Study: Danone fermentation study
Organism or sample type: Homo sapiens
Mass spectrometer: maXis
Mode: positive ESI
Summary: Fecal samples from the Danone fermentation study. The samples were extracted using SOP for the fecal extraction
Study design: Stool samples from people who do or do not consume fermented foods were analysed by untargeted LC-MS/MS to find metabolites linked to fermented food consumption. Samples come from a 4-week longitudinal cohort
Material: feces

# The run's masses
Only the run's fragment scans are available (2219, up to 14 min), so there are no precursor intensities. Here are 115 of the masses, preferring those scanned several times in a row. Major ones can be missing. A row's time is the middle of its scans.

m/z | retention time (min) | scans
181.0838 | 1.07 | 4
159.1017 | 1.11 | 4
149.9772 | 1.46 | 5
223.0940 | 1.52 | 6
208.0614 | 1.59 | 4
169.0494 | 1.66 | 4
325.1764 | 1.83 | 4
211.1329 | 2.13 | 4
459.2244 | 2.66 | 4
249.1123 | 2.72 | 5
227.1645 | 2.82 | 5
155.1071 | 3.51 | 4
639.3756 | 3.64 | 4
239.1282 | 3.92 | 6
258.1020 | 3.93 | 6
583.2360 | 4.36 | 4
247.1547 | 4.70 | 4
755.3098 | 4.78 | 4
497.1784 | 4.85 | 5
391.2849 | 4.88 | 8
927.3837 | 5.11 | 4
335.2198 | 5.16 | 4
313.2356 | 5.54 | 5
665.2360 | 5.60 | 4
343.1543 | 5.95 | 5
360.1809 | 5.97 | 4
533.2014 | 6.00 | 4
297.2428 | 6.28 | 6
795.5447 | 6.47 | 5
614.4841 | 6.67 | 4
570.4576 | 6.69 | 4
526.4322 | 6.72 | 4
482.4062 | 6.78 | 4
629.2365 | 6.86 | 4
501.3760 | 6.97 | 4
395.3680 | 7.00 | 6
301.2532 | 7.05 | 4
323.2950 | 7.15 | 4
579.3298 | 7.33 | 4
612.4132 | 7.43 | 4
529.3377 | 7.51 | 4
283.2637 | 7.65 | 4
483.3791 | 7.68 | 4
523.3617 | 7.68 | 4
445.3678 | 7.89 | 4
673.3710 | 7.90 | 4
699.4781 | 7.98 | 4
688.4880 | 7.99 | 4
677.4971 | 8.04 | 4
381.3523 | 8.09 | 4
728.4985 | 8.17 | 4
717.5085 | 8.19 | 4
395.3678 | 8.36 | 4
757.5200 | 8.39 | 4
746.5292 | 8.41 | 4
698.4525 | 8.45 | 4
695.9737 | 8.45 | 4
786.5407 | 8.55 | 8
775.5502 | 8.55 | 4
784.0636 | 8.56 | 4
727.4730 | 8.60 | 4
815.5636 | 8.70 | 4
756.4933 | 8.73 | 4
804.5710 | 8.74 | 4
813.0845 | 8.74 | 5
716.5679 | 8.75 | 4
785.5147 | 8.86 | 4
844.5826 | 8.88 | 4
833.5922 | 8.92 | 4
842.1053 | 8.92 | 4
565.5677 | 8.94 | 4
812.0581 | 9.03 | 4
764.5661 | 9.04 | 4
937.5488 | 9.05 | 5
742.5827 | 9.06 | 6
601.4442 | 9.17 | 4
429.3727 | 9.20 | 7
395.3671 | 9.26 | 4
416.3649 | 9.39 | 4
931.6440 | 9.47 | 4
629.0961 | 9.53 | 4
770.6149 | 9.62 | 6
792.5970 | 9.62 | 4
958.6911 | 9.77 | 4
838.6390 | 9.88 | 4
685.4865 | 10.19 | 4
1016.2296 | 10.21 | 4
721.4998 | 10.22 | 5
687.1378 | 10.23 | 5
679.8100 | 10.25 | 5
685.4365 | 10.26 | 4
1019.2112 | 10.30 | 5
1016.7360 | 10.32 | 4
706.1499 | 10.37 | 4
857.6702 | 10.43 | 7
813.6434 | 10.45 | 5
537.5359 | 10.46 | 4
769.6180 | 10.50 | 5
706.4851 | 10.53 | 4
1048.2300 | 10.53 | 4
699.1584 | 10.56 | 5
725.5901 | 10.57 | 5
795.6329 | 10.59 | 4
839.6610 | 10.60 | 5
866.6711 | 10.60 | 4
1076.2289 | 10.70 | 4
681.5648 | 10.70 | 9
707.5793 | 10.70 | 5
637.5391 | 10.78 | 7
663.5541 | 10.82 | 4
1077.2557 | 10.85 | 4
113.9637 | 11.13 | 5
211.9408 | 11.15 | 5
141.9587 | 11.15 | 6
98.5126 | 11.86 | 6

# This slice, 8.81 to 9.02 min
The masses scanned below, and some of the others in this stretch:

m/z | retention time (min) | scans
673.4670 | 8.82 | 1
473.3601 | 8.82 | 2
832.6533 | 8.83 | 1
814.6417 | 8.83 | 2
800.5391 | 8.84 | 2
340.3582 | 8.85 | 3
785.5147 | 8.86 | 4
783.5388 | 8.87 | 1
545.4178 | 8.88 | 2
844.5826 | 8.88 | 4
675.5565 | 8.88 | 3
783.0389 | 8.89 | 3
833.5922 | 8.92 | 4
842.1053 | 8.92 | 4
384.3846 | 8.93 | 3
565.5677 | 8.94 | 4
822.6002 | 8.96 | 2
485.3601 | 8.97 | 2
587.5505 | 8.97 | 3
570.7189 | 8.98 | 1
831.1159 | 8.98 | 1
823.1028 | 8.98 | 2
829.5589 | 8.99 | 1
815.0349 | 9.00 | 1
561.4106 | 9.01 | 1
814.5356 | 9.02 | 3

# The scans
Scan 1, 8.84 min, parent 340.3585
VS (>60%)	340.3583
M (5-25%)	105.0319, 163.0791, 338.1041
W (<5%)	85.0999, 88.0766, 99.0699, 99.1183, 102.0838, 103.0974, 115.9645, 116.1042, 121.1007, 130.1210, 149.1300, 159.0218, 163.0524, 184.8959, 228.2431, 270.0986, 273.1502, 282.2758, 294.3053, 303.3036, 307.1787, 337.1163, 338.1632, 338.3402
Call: Fragments with one fitting formula: 121.1007 C9H13+, 103.0974 C3H11N4+.

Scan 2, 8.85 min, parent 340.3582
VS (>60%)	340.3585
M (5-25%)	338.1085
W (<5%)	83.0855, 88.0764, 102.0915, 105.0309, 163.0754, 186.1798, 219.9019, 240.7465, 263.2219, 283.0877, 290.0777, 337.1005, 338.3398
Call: Tentative composition C22H46NO+.

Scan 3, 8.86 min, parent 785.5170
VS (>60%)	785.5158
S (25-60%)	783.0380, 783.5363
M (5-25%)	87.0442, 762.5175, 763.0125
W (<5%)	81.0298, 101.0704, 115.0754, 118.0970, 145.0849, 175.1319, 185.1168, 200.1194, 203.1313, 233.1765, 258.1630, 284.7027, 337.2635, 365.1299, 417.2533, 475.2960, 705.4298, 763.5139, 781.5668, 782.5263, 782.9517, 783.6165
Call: Fragments with one fitting formula: 118.0970 C4H12N3O+, 115.0754 C6H11O2+, 101.0704 C4H9N2O+, 87.0442 C4H7O2+.

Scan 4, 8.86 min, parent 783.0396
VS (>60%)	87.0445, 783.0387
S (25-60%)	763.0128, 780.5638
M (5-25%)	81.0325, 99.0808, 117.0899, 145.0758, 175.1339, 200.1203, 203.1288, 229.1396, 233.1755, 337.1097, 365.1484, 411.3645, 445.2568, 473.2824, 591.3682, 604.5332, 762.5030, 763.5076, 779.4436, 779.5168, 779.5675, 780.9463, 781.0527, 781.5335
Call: Fragments with one fitting formula: 145.0758 C9H9N2+, 99.0808 C6H11O+, 87.0445 C4H7O2+.

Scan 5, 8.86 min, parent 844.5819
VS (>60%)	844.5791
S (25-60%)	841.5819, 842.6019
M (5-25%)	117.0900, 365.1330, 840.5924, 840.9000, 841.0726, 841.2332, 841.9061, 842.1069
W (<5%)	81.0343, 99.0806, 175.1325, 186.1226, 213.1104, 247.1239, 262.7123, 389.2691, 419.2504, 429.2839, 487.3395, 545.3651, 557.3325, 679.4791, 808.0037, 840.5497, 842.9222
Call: Fragments with one fitting formula: 99.0806 C6H11O+, 81.0343 C5H5O+.

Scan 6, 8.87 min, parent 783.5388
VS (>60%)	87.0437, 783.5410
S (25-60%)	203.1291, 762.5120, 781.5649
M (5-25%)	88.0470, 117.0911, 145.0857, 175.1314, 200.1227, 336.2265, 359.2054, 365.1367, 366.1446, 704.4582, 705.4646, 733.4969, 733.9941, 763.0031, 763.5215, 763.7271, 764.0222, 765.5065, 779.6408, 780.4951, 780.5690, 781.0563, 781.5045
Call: Fragments with one fitting formula: 117.0911 C6H13O2+, 87.0437 C4H7O2+.

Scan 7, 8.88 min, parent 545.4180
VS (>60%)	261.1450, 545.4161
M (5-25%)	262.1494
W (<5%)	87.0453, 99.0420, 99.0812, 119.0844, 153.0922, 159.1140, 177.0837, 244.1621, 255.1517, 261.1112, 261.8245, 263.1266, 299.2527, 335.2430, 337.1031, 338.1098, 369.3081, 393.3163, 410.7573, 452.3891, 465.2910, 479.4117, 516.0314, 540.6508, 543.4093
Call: Tentative composition C34H57O5+. This scan alone may not settle the call.

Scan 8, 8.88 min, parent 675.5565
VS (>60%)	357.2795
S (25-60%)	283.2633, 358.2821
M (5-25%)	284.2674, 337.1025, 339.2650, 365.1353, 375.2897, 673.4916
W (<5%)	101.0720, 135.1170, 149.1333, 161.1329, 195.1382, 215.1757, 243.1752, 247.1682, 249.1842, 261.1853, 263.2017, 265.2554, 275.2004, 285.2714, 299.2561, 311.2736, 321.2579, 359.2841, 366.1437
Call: Likely formula C42H74O6 ([M+H]+, ion C42H75O6+). Likely class: Steroids and steroid derivatives.
Candidates for C42H74O6 [M+H]+, with the chance of each: 0.08 CCCCCCC(O)CCCCCCCCCCC(=O)OC1CCC2(C)C(CCC3C2CC(O)C2(C)C(C(C)CCC(=O)O)CCC32)C1 (in silico) | 0.06 CCCCCCC(O)CCCCCCCCCCC(=O)OC1CCC2(C)C(C1)CC(O)C1C2CCC2(C)C(C(C)CCC(=O)O)CCC12 (in silico) | 0.86 none of these
Peaks: 247.1682 = C16H23O2+ | 283.2633 = C18H35O2+ | 357.2795 = C24H37O2+ | 375.2897 = C24H39O3+

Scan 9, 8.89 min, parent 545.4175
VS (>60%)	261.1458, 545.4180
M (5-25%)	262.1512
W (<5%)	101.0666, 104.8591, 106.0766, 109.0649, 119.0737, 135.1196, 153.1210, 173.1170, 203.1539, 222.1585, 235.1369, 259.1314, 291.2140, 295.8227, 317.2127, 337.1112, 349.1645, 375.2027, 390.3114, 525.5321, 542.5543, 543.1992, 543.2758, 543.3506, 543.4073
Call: Likely formula C32H58O5 ([M+Na]+, ion C32H58NaO5+).
Candidates for C32H58O5 [M+Na]+, with the chance of each: 0.04 CCCCCCCCCCCCCCCCCC(=O)OC1CCC(C)C23OC(C)C(CC(O)C12C)C3O (in silico) | 0.03 CCCCCCCCCCCCCCCCCC(=O)OC1CCC(O)C2CC(=O)OC(C)CCCCC12 (in silico) | 0.03 CCCCCCCCCCCCCCCCCOC1OC2OC3(C)CCC4C(C)CCC(C1C)C24OO3 (in silico) | 0.90 none of these
Peaks: 261.1458 = C14H22NaO3+ | 545.4180 = C32H58NaO5+ (precursor)

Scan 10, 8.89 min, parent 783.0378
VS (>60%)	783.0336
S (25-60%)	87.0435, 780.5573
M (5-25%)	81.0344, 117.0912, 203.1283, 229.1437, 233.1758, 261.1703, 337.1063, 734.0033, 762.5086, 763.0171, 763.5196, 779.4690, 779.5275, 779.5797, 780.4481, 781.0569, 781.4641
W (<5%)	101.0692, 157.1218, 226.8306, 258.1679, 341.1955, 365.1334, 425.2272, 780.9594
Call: Fragments with one fitting formula: 117.0912 C6H13O2+, 87.0435 C4H7O2+.

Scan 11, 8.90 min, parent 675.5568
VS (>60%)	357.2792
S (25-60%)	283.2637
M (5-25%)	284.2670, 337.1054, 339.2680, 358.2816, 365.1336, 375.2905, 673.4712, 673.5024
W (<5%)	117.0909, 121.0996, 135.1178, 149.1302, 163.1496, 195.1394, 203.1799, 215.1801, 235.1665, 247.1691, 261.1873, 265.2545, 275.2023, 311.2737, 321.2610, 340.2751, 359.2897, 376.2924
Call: Likely formula C42H74O6 ([M+H]+, ion C42H75O6+). Likely class: Steroids and steroid derivatives.
Candidates for C42H74O6 [M+H]+, with the chance of each: 0.08 CCCCCCC(O)CCCCCCCCCCC(=O)OC1CCC2(C)C(CCC3C2CC(O)C2(C)C(C(C)CCC(=O)O)CCC32)C1 (in silico) | 0.06 CCCCCCC(O)CCCCCCCCCCC(=O)OC1CCC2(C)C(C1)CC(O)C1C2CCC2(C)C(C(C)CCC(=O)O)CCC12 (in silico) | 0.86 none of these
Peaks: 283.2637 = C18H35O2+ | 339.2680 = C24H35O+ | 357.2792 = C24H37O2+ | 375.2905 = C24H39O3+

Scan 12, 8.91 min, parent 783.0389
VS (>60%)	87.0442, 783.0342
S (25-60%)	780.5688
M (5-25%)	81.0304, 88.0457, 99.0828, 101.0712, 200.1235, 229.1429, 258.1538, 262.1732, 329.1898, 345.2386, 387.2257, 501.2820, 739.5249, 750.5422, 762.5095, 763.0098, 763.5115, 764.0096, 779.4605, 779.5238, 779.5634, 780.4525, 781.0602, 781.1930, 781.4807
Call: Fragments with one fitting formula: 101.0712 C4H9N2O+, 87.0442 C4H7O2+.

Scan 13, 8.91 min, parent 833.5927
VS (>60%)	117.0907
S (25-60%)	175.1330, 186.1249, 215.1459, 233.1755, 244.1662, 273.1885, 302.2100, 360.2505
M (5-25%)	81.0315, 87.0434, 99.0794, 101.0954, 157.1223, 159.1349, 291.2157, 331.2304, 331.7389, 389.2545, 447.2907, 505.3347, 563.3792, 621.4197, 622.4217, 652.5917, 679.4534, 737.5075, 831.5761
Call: Fragments with one fitting formula: 157.1223 C9H17O2+, 87.0434 C4H7O2+.

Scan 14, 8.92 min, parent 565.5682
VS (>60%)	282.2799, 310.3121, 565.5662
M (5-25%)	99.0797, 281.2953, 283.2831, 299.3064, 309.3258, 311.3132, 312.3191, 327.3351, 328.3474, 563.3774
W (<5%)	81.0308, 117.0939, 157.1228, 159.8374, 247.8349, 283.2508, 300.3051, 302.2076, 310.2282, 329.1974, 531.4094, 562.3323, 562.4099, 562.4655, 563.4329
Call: Likely N-[2-(hexadecanoylamino)ethyl]octadecanamide, CCCCCCCCCCCCCCCCCC(=O)NCCNC(=O)CCCCCCCCCCCCCCC or a close isomer (C36H72N2O2, [M+H]+). Likely class: Fatty Acyls. This scan alone may not settle the call.
Peaks: 99.0797 = C6H11O+ | 281.2953 = C18H37N2+ | 282.2799 = C18H36NO+ | 299.3064 = C18H39N2O+ | 309.3258 = C20H41N2+ | 327.3351 = C20H43N2O+ | 565.5662 = C36H73N2O2+ (precursor)

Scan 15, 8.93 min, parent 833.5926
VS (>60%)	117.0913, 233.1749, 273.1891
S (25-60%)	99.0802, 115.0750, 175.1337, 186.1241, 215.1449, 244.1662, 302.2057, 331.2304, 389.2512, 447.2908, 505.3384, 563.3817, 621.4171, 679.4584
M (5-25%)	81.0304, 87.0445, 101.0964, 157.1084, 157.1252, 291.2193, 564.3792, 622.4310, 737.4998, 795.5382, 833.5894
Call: Fragments with one fitting formula: 117.0913 C6H13O2+, 101.0964 C6H13O+, 87.0445 C4H7O2+.

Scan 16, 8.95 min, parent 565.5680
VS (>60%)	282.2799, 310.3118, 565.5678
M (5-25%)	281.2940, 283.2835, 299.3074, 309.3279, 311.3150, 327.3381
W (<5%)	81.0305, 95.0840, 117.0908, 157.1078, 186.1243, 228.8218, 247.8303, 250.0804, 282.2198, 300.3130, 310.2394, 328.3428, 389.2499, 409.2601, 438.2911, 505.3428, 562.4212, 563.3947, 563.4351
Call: Likely N-[2-(hexadecanoylamino)ethyl]octadecanamide, CCCCCCCCCCCCCCCCCC(=O)NCCNC(=O)CCCCCCCCCCCCCCC or a close isomer (C36H72N2O2, [M+H]+).
Peaks: 117.0908 = C6H13O2+ | 281.2940 = C18H37N2+ | 282.2799 = C18H36NO+ | 310.3118 = C20H40NO+ | 327.3381 = C20H43N2O+ | 565.5678 = C36H73N2O2+ (precursor)

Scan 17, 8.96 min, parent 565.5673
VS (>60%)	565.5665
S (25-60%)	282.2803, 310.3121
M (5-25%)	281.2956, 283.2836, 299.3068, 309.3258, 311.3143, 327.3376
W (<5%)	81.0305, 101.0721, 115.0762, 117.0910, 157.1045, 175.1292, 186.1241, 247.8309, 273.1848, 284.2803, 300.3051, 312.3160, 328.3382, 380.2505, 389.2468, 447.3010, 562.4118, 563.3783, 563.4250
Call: Likely N-[2-(hexadecanoylamino)ethyl]octadecanamide, CCCCCCCCCCCCCCCCCC(=O)NCCNC(=O)CCCCCCCCCCCCCCC or a close isomer (C36H72N2O2, [M+H]+). This scan alone may not settle the call.
Peaks: 281.2956 = C18H37N2+ | 282.2803 = C18H36NO+ | 299.3068 = C18H39N2O+ | 309.3258 = C20H41N2+ | 327.3376 = C20H43N2O+ | 565.5665 = C36H73N2O2+ (precursor)

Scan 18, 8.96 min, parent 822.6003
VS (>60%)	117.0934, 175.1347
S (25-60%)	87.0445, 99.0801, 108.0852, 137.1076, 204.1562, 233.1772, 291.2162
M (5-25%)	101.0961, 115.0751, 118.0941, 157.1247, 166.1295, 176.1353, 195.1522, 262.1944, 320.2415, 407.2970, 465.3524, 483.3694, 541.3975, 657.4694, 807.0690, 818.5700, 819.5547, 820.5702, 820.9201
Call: Fragments with one fitting formula: 137.1076 C8H13N2+, 101.0961 C6H13O+, 87.0445 C4H7O2+.

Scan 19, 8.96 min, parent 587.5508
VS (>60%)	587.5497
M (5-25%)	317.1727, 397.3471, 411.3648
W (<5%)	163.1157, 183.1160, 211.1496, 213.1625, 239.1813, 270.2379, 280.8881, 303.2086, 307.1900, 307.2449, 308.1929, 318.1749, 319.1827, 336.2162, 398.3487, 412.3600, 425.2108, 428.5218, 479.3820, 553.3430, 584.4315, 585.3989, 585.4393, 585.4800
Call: Elutes with scan 14, and the two masses fit one molecule, C36H72N2O2, as [M+H]+ there and [M+Na]+ here. That would make the ion C36H72N2NaO2+.

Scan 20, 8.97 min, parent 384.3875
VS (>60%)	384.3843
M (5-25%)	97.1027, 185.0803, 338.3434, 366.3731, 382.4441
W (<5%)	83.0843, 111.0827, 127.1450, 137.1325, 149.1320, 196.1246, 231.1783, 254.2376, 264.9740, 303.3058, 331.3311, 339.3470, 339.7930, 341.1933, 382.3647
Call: Fragments with one fitting formula: 149.1320 C11H17+, 137.1325 C10H17+.

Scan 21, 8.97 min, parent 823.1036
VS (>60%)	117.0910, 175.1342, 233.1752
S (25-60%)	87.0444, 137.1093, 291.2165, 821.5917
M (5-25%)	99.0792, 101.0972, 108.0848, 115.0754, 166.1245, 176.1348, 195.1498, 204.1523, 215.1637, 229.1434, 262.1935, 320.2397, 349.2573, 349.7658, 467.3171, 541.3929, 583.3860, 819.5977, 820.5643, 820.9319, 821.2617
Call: Fragments with one fitting formula: 117.0910 C6H13O2+, 115.0754 C6H11O2+, 87.0444 C4H7O2+.

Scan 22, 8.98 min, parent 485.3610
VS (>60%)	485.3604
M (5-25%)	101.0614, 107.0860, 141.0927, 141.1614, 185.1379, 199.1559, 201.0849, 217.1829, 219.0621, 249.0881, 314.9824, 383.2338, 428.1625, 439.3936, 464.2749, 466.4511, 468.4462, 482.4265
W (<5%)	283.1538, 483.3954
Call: Tentative composition C31H49O4+. This scan alone may not settle the call.

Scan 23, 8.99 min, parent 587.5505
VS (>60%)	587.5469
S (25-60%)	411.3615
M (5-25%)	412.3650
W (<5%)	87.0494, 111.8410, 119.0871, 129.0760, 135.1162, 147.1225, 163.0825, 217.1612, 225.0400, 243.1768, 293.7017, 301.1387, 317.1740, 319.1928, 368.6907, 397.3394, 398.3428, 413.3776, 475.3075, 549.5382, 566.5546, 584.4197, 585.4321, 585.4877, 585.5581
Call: Elutes with scan 14, and together they fit one molecule, C36H72N2O2, as [M+H]+ there and [M+Na]+ here. The ion is then C36H72N2NaO2+.

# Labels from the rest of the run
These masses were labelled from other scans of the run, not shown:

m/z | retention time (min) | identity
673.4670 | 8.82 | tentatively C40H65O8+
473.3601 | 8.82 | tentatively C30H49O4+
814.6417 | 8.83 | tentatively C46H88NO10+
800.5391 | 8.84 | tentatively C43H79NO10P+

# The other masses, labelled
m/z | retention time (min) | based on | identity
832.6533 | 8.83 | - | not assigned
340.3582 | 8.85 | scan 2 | tentatively C22H46NO+
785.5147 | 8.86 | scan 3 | not assigned
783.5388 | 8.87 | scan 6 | not assigned
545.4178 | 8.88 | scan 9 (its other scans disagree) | probably C32H58O5 [M+Na]+
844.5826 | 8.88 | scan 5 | not assigned
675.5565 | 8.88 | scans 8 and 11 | probably C42H74O6 [M+H]+
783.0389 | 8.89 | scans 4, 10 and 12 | not assigned
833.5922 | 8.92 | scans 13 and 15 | not assigned
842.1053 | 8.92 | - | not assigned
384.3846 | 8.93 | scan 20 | not assigned
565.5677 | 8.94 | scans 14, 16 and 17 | likely N-[2-(hexadecanoylamino)ethyl]octadecanamide or an isomer, C36H72N2O2 [M+H]+, usually a lab contaminant
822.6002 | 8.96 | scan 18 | not assigned
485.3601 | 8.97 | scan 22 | tentatively C31H49O4+
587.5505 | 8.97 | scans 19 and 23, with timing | probably [M+Na]+ of the molecule that gives 565.5677 (likely N-[2-(hexadecanoylamino)ethyl]octadecanamide or an isomer), usually a lab contaminant
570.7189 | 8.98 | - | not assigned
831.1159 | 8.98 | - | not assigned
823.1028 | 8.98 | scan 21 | not assigned
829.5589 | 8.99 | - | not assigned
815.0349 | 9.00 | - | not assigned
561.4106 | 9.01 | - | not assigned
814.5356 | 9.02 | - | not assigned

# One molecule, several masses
- At 8.94 min, 2 masses probably come from one molecule, likely N-[2-(hexadecanoylamino)ethyl]octadecanamide or an isomer (C36H72N2O2), usually a lab contaminant: 565.5677 [M+H]+ and 587.5505 [M+Na]+.